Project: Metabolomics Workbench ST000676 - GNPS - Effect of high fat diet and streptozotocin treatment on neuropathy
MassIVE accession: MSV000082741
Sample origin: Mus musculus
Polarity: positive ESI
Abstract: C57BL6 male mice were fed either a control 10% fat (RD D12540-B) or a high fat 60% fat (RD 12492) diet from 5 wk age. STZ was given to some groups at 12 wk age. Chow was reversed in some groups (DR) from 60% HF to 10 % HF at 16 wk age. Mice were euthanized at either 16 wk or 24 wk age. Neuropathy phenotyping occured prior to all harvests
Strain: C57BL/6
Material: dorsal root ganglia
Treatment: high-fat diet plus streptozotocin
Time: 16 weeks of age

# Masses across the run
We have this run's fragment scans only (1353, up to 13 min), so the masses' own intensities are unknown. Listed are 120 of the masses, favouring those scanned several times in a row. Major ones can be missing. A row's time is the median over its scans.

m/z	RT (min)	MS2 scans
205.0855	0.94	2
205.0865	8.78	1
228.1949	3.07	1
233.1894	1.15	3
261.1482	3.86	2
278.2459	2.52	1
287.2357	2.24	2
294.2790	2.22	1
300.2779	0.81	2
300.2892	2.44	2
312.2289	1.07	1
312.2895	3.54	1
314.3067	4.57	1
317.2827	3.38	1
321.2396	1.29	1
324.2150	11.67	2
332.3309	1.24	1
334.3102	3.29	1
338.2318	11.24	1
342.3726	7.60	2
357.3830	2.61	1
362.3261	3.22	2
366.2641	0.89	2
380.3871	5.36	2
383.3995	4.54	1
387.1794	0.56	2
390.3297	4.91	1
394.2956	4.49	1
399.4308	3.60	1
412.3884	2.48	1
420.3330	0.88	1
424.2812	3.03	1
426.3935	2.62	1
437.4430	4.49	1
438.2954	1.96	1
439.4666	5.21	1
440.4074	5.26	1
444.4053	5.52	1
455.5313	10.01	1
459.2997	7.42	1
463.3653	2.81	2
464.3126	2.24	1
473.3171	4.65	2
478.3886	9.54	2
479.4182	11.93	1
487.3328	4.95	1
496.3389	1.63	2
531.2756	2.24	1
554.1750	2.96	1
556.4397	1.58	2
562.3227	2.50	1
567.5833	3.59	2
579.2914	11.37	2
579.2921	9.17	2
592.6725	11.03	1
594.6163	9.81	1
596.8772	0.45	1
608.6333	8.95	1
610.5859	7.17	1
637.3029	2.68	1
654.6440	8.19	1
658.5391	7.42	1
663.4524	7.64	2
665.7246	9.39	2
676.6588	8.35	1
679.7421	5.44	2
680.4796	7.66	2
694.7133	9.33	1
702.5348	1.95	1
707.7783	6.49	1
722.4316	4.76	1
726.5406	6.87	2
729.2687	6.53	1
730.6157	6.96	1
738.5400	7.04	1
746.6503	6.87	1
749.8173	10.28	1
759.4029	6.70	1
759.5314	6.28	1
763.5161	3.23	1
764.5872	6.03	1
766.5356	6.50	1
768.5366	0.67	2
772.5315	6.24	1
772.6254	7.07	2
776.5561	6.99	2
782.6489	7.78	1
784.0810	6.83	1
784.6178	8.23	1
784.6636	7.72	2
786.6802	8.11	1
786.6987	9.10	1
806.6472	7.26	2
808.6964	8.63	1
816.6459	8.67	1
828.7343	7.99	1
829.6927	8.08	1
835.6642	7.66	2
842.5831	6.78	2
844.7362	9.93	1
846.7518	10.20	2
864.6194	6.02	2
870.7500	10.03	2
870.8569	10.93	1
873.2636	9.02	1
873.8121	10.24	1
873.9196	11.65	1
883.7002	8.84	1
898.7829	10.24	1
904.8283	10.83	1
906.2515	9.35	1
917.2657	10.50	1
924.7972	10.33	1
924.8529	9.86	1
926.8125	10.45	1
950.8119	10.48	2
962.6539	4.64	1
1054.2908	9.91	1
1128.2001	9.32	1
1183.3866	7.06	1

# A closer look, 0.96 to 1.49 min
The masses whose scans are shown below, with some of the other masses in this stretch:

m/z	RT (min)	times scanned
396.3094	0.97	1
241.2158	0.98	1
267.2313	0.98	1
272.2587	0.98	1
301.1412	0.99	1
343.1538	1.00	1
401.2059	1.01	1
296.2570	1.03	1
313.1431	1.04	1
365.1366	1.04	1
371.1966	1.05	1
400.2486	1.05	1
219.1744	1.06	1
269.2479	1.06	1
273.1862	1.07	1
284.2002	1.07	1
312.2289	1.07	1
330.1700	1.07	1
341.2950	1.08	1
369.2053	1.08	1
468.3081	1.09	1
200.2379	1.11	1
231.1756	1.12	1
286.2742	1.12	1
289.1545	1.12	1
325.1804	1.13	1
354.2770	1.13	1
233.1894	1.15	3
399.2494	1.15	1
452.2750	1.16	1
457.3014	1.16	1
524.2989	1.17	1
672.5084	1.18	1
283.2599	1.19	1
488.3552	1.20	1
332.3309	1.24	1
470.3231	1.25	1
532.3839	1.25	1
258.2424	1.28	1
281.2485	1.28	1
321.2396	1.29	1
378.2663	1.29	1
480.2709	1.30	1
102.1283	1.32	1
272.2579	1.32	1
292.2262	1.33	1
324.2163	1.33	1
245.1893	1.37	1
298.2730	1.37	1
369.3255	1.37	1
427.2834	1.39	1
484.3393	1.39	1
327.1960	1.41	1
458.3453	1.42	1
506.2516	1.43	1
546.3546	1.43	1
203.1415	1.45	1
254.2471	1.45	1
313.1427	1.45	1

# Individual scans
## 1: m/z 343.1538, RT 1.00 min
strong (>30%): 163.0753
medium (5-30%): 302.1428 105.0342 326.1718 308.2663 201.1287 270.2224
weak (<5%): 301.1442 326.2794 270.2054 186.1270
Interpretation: Likely Di(propylene glycol) dibenzoate, CC(COCC(C)OC(=O)c1ccccc1)OC(=O)c1ccccc1 or a close isomer (C20H22O5, [M+H]+). A better scan would help confirm this. Confidence 0.71.
Structure candidates for C20H22O5 [M+H]+, most likely first: Di(propylene glycol) dibenzoate, CC(COCC(C)OC(=O)c1ccccc1)OC(=O)c1ccccc1 42% | 2-(2-benzoyloxypropoxy)propyl benzoate, CC(COC(=O)c1ccccc1)OCC(C)OC(=O)c1ccccc1 6% | 3-(3-benzoyloxypropoxy)propyl benzoate, O=C(OCCCOCCCOC(=O)c1ccccc1)c1ccccc1 5% | other 47%
Assigned peaks: m/z 105.0342 C7H5O+ | m/z 163.0753 C10H11O2+ | m/z 201.1287 C14H17O+ | m/z 301.1442 C18H21O4+ (loss of C2H2O)

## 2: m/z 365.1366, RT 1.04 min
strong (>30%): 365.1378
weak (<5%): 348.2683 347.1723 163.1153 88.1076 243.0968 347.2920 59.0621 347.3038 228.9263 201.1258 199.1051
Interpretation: Elutes with scan 1, and together they fit one molecule, C20H22O5, as [M+H]+ there and [M+Na]+ here. So this ion is probably C20H22NaO5+.

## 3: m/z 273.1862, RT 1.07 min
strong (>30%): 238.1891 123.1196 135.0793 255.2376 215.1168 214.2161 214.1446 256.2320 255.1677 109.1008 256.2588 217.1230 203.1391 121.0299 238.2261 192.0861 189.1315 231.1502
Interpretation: Neutral losses: C4H8 to 217.1230. Low-mass fragments fit 109.1008 C8H13+.

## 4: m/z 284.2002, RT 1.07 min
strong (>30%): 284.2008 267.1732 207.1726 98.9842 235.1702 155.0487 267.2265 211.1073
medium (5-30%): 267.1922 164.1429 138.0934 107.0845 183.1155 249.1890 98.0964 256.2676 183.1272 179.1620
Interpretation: Best ion formula, uncertain: C19H26NO+.

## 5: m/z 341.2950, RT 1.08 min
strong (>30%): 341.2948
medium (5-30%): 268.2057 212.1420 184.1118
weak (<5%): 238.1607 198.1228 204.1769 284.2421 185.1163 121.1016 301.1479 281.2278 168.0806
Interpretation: C23H37N2+; most likely C23H36N2 as [M+H]+. No structure assigned. Confidence 0.94.
Structure candidates for C23H36N2 [M+H]+, most likely first: CC1(C)CC=C(c2cc(C3CC(C)(C)NC(C)(C)C3)ccc2N)CC1 6% | CCCCN=C1C(Nc2c(C(C)C)cccc2C(C)C)=C(C)CC1C 4% | other 90%
Assigned peaks: m/z 121.1016 C9H13+ | m/z 184.1118 C13H14N+ | m/z 212.1420 C15H18N+ | m/z 268.2057 C19H26N+ (loss of C4H11N) | m/z 341.2948 C23H37N2+ precursor

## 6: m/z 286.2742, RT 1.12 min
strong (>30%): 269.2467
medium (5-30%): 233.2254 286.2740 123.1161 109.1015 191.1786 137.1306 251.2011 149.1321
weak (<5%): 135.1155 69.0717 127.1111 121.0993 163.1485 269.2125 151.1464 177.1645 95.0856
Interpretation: The ion is C17H36NO2+. Confidence 1.00.
Assigned peaks: m/z 109.1015 C8H13+ | m/z 123.1161 C9H15+ | m/z 127.1111 C8H15O+ | m/z 135.1155 C10H15+ | m/z 149.1321 C11H17+ | m/z 191.1786 C14H23+ | m/z 233.2254 C17H29+ (loss of 2 H2O + NH3) | m/z 269.2467 C17H33O2+ (loss of NH3) | m/z 286.2740 C17H36NO2+ precursor

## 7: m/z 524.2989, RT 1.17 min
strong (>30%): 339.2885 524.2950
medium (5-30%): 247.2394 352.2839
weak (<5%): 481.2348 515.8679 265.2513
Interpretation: The ion is C24H47NO9P+. Confidence 1.00. Class: Glycerophospholipids.
Assigned peaks: m/z 339.2885 C21H39O3+ | m/z 352.2839 C21H38NO3+ | m/z 524.2950 C24H47NO9P+ precursor

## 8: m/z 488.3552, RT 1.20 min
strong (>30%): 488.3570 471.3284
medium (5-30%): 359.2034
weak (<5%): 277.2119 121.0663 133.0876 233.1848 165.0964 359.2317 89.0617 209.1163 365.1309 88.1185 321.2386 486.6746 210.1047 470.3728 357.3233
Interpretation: Likely CC(C)(C)CC(C)(C)c1ccc(OCCOCCOCCOCCOCCOCCO)cc1 (C26H46O7, [M+NH4]+). Confidence 0.76. Class: Benzene and substituted derivatives.
Structure candidates for C26H46O7 [M+NH4]+, most likely first: CC(C)(C)CC(C)(C)c1ccc(OCCOCCOCCOCCOCCOCCO)cc1 76% | other 24%
Assigned peaks: m/z 209.1163 C12H17O3+ | m/z 359.2034 C18H31O7+ | m/z 471.3284 C26H47O7+ (loss of NH3) | m/z 488.3570 C26H50NO7+ precursor

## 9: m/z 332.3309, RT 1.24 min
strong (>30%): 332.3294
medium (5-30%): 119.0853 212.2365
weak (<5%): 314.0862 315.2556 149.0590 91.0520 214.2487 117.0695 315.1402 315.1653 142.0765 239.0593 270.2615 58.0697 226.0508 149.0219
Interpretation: The ion is C23H42N+. A better scan would help confirm this. Confidence 0.96.
Assigned peaks: m/z 117.0695 C9H9+ | m/z 119.0853 C9H11+ | m/z 212.2365 C14H30N+ | m/z 332.3294 C23H42N+ precursor

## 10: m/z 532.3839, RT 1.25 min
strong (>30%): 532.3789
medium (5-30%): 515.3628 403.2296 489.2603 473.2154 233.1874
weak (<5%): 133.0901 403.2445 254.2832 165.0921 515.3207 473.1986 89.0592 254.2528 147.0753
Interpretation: Low-mass fragments fit 147.0753 C5H11N2O3+, 89.0592 C4H9O2+.

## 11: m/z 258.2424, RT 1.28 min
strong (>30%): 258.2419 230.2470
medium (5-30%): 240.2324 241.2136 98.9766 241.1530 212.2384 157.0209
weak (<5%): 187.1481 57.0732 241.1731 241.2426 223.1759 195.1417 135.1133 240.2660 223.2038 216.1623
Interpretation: The ion is C15H32NO2+. A better scan would help confirm this. Confidence 0.96.
Assigned peaks: m/z 212.2384 C14H30N+ (loss of CH2O2) | m/z 223.2038 C15H27O+ (loss of H2O + NH3) | m/z 230.2470 C14H32NO+ (loss of CO) | m/z 240.2324 C15H30NO+ (loss of H2O) | m/z 258.2419 C15H32NO2+ precursor

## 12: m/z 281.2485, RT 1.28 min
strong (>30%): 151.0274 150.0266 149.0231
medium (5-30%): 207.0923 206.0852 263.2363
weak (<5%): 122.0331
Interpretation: Best ion formula, uncertain: C18H33O2+. Another ion of the same compound would help confirm this. Much of the strong signal is not assigned to this ion.

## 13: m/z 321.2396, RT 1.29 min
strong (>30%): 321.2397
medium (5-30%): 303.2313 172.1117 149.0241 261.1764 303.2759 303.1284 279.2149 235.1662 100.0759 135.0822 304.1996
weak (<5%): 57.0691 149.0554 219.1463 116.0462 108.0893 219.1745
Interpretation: The ion is C18H34NaO3+. Another ion of the same compound would help confirm this.

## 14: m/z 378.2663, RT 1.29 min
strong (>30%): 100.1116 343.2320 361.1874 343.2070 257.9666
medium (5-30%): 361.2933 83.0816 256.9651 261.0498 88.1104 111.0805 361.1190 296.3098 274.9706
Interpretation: Neutral losses: H2O + NH3 to 343.2320. Low-mass fragments fit 100.1116 C6H14N+.

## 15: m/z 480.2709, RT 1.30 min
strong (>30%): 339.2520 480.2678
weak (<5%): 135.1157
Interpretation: The ion is C22H43NO8P+. Confidence 0.95. Class: Glycerophospholipids.
Assigned peaks: m/z 339.2520 C20H35O4+ | m/z 480.2678 C22H43NO8P+ precursor

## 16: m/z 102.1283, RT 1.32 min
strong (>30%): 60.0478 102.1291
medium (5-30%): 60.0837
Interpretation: Best ion formula, uncertain: C6H16N+.

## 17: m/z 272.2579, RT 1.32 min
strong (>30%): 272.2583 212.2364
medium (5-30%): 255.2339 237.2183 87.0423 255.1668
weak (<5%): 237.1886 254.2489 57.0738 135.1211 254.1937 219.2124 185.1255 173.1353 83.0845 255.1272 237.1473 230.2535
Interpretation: The ion is C16H34NO2+. A better scan would help confirm this.

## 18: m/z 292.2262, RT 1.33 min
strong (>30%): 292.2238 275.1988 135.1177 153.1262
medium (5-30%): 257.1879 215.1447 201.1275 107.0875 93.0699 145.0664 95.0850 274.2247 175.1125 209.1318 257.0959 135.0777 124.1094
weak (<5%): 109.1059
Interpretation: Candidate ion formulas, none certain: C18H30NO2+, score 0.90. If right, neutral C18H29NO2, [M+H]+. If C18H30NO2+: fragment formulas: 275.1988 C18H27O2+, 257.1879 C18H25O+, 175.1125 C12H15O+, 153.1262 C10H17O+, 135.1177 C10H15+, 95.0850 C7H11+, 93.0699 C7H9+. Neutral losses: NH3 to 275.1988.

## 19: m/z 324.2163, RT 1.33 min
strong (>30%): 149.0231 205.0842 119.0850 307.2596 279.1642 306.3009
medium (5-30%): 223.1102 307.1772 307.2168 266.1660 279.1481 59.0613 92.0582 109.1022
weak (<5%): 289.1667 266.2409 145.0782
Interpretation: Candidate ion formulas, none certain: C18H30NO4+, score 0.20. Low-mass fragments fit 119.0850 C9H11+, 109.1022 C8H13+, 59.0613 C2H7N2+.

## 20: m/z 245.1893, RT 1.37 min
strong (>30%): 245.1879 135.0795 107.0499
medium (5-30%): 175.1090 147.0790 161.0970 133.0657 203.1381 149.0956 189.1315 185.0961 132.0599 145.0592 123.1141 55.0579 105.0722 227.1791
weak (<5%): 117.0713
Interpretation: Best ion formula, uncertain: C17H25O+. The call may need more than this one scan. Confidence 0.68.
Assigned peaks: m/z 107.0499 C7H7O+ | m/z 133.0657 C9H9O+ | m/z 135.0795 C9H11O+ | m/z 149.0956 C10H13O+ (loss of C7H12) | m/z 161.0970 C11H13O+ (loss of C6H12) | m/z 227.1791 C17H23+ (loss of H2O) | m/z 245.1879 C17H25O+ precursor

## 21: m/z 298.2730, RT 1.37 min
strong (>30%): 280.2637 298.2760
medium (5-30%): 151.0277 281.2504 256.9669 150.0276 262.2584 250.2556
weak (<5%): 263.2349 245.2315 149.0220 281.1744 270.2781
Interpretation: C18H36NO2+; most likely C18H35NO2 as [M+H]+. No structure assigned. Confidence 0.92.
Assigned peaks: m/z 280.2637 C18H34NO+ (loss of H2O) | m/z 298.2760 C18H36NO2+ precursor

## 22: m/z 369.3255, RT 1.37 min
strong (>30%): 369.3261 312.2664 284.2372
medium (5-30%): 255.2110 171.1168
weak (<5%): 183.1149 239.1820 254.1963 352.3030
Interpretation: C25H41N2+; most likely C25H40N2 as [M+H]+. No structure assigned. Confidence 0.89.
Assigned peaks: m/z 171.1168 C13H15+ | m/z 255.2110 C19H27+ | m/z 284.2372 C20H30N+ (loss of C5H11N) | m/z 312.2664 C22H34N+ (loss of C3H7N) | m/z 369.3261 C25H41N2+ precursor

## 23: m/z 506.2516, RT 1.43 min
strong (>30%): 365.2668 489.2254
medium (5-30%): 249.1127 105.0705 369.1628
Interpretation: Candidate ion formulas, none certain: C22H40N3O8S+, score 0.29. Neutral losses: NH3 to 489.2254. Low-mass fragments fit 105.0705 C8H9+.

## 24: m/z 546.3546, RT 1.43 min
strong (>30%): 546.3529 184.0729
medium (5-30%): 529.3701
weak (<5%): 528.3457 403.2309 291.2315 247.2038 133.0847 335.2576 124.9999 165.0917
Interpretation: Tentatively the lipid LPC 20:3 (C28H52NO7P, [M+H]+). A better scan would help confirm this. Confidence 0.67.
Assigned peaks: m/z 184.0729 C5H15NO4P+ | m/z 247.2038 C17H27O+ | m/z 291.2315 C19H31O2+ | m/z 528.3457 C28H51NO6P+ (loss of H2O) | m/z 546.3529 C28H53NO7P+ precursor

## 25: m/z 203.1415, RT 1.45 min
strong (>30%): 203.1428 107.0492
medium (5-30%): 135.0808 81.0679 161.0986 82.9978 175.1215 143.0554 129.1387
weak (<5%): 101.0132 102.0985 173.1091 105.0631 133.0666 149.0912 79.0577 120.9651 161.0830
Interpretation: The ion is C14H19O+. A better scan would help confirm this.

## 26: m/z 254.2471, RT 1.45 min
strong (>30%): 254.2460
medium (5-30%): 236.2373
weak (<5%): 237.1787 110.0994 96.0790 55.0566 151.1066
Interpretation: The ion is C16H32NO+.

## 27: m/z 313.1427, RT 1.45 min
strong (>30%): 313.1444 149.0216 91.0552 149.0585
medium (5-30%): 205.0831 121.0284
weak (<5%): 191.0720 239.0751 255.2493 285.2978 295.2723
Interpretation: The ion is C19H21O4+. A better scan would help confirm this. Confidence 0.97.
Assigned peaks: m/z 91.0552 C7H7+ | m/z 121.0284 C7H5O2+ | m/z 149.0585 C9H9O2+ | m/z 313.1444 C19H21O4+ precursor

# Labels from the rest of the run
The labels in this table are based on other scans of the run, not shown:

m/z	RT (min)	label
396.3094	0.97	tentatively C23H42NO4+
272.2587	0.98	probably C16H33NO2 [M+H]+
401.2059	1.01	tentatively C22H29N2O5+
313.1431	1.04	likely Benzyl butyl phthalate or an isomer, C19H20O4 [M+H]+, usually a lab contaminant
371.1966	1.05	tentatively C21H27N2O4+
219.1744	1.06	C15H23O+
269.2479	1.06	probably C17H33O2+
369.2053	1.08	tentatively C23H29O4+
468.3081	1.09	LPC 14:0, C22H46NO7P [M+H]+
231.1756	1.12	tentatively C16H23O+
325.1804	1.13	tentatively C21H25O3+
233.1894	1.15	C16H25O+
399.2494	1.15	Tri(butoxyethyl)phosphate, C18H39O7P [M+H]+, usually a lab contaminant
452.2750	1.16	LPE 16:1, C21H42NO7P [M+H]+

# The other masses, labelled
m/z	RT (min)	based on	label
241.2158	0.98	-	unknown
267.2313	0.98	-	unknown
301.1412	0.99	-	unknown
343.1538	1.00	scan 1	likely Di(propylene glycol) dibenzoate or an isomer, C20H22O5 [M+H]+, usually a lab contaminant
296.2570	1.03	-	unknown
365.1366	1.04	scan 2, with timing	probably [M+Na]+ of the molecule that gives 343.1538 (likely Di(propylene glycol) dibenzoate or an isomer), usually a lab contaminant
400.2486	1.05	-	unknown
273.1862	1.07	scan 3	unknown
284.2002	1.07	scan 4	tentatively C19H26NO+
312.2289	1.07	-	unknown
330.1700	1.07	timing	probably [M+NH4]+ of the molecule that gives 313.1431 (likely Benzyl butyl phthalate or an isomer), usually a lab contaminant
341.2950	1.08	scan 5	probably C23H36N2 [M+H]+
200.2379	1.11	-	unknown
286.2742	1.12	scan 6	C17H36NO2+
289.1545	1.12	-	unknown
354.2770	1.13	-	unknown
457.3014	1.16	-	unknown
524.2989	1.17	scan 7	C24H47NO9P+
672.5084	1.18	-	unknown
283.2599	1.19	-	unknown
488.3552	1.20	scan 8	likely CC(C)(C)CC(C)(C)c1ccc(OCCOCCOCCOCCOCCOCCO)cc1, C26H46O7 [M+NH4]+, usually a lab contaminant
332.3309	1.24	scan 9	probably C23H42N+
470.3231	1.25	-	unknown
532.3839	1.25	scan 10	unknown
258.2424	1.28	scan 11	probably C15H32NO2+
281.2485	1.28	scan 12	tentatively C18H33O2+ (the spectrum may be mixed)
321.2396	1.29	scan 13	probably C18H34NaO3+
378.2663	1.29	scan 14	unknown
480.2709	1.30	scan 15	C22H43NO8P+
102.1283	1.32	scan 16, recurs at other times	tentatively C6H16N+ (perhaps background, or a peak's tail)
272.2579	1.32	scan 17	probably C16H34NO2+
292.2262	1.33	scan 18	unknown
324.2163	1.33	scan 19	unknown
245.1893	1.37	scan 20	tentatively C17H25O+
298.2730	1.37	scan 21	probably C18H35NO2 [M+H]+
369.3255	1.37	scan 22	probably C25H40N2 [M+H]+
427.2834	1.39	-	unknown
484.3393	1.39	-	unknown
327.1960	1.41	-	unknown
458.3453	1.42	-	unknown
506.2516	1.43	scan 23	unknown
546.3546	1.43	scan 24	tentatively LPC 20:3, C28H52NO7P [M+H]+
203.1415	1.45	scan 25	probably C14H19O+
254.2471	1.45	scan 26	probably C16H32NO+
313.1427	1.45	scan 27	probably C19H21O4+

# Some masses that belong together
- At 1.00 min, 2 masses probably come from one molecule, likely Di(propylene glycol) dibenzoate or an isomer (C20H22O5), usually a lab contaminant: 343.1538 [M+H]+ and 365.1366 [M+Na]+.
- At 1.04 min, 2 masses probably come from one molecule, likely Benzyl butyl phthalate or an isomer (C19H20O4), usually a lab contaminant: 313.1431 [M+H]+ and 330.1700 [M+NH4]+.